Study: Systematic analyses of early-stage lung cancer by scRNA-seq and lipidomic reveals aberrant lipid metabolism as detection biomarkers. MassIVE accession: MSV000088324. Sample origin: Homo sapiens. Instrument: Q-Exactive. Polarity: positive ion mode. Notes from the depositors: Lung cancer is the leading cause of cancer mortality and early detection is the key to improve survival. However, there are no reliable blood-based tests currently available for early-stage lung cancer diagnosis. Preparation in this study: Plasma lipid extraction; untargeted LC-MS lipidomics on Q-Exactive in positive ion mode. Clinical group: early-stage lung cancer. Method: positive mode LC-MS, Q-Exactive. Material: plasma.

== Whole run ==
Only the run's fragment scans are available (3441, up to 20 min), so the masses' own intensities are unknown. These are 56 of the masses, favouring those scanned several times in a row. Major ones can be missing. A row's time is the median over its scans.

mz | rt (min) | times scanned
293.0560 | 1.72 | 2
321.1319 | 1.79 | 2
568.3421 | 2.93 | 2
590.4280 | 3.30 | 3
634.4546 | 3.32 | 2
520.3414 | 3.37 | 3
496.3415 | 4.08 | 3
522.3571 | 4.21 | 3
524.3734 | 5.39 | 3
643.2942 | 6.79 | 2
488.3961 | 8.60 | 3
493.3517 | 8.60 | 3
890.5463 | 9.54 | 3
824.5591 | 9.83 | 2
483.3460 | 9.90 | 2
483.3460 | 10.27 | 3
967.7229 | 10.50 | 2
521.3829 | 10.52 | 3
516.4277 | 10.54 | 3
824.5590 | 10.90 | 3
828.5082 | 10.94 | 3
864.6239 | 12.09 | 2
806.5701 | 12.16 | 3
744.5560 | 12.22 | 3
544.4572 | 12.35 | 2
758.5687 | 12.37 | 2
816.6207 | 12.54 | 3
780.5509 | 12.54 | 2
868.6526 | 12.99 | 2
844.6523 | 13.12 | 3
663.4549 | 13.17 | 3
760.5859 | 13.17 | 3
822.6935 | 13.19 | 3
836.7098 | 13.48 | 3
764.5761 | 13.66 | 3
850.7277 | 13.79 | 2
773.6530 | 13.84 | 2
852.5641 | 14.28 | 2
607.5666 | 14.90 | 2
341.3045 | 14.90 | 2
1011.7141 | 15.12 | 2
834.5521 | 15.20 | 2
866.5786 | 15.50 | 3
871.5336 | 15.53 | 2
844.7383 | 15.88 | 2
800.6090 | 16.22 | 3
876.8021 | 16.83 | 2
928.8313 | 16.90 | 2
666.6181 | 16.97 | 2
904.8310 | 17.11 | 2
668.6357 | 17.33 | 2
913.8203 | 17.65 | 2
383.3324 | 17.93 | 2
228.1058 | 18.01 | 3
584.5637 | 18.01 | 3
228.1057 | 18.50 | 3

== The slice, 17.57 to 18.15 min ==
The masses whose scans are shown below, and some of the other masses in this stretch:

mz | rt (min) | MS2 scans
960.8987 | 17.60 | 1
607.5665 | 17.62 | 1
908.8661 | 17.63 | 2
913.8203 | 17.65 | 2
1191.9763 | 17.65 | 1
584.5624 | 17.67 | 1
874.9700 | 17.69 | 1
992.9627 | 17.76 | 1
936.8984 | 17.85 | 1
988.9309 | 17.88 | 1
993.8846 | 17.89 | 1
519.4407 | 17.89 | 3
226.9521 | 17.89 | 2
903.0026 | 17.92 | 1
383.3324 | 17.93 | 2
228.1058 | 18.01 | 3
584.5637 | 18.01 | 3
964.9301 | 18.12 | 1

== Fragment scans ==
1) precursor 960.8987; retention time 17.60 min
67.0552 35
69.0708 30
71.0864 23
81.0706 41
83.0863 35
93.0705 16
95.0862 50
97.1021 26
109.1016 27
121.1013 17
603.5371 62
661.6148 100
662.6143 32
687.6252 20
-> Composition C61H118NO6+; not identified further. Likely class: Glycerolipids.
Peak assignments: 67.0552 C5H7+; 69.0708 C5H9+; 71.0864 C5H11+; 81.0706 C6H9+; 83.0863 C6H11+; 93.0705 C7H9+; 95.0862 C7H11+; 97.1021 C7H13+; 109.1016 C8H13+; 121.1013 C9H13+; 603.5371 C39H71O4+; 661.6148 C43H81O4+; 662.6143 C42H80NO4+

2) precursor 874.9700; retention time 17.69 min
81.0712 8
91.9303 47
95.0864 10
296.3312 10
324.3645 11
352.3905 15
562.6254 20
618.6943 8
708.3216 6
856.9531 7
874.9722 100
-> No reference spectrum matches. No formula scored well. Fragments with one fitting formula: 95.0864 C7H11+, 81.0712 C6H9+.

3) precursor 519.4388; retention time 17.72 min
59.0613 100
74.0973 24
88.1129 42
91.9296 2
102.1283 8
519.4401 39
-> Composition C31H60NaO4+; not identified further. Another ion of the same compound would help confirm this. Much of the strong signal is not assigned to this ion.

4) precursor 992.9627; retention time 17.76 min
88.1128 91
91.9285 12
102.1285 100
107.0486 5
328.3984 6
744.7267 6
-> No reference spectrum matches. No formula scored well. Fragments with one fitting formula: 102.1285 C6H16N+, 88.1128 C5H14N+.

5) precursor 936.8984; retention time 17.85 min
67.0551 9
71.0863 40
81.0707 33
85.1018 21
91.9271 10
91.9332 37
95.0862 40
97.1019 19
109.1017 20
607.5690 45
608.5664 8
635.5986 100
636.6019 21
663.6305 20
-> [M+NH4]+ of TG 56:0, C59H114O6 (rule-based lipid annotation).
Peak assignments: 67.0551 C5H7+; 71.0863 C5H11+; 81.0707 C6H9+; 85.1018 C6H13+; 95.0862 C7H11+; 97.1019 C7H13+; 109.1017 C8H13+; 607.5690 C39H75O4+; 608.5664 C38H74NO4+; 635.5986 C41H79O4+; 663.6305 C43H83O4+

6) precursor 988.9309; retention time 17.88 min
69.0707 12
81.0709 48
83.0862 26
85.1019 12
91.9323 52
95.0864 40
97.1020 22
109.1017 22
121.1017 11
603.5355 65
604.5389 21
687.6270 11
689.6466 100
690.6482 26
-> Composition C63H122NO6+; not identified further.
Peak assignments: 69.0707 C5H9+; 81.0709 C6H9+; 83.0862 C6H11+; 85.1019 C6H13+; 95.0864 C7H11+; 97.1020 C7H13+; 109.1017 C8H13+; 121.1017 C9H13+; 603.5355 C39H71O4+; 687.6270 C45H83O4+; 689.6466 C45H85O4+

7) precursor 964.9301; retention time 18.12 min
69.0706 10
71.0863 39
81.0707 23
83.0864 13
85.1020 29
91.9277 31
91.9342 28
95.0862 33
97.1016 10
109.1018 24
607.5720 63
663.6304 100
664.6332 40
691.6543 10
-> Level 3: TG 58:0 | C61H118O6 | [M+NH4]+. Sum composition; the individual chains are not resolved.
Peak assignments: 69.0706 C5H9+; 71.0863 C5H11+; 81.0707 C6H9+; 83.0864 C6H11+; 85.1020 C6H13+; 95.0862 C7H11+; 97.1016 C7H13+; 109.1018 C8H13+; 607.5720 C39H75O4+; 663.6304 C43H83O4+

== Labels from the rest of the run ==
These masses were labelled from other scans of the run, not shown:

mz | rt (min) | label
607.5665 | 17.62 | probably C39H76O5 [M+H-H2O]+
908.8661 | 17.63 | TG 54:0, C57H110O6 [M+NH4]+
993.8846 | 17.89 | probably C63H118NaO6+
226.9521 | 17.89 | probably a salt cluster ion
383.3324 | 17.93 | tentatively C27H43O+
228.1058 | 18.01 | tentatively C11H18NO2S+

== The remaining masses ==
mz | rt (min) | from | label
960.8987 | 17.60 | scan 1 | C61H118NO6+
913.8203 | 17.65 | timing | probably [M+Na]+ of the molecule that gives 908.8661 (TG 54:0)
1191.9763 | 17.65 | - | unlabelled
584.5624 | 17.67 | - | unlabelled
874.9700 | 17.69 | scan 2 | unlabelled
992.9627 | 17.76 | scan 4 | unlabelled
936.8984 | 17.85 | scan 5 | TG 56:0, C59H114O6 [M+NH4]+
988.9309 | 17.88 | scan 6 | C63H122NO6+
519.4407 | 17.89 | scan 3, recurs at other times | probably C31H60NaO4+ (the spectrum may be mixed) (perhaps background, or a peak's tail)
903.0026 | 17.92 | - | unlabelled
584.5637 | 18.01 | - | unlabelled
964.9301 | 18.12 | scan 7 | TG 58:0, C61H118O6 [M+NH4]+

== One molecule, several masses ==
- At 17.63 min, 2 masses probably come from one molecule, TG 54:0 (C57H110O6): 908.8661 [M+NH4]+ and 913.8203 [M+Na]+.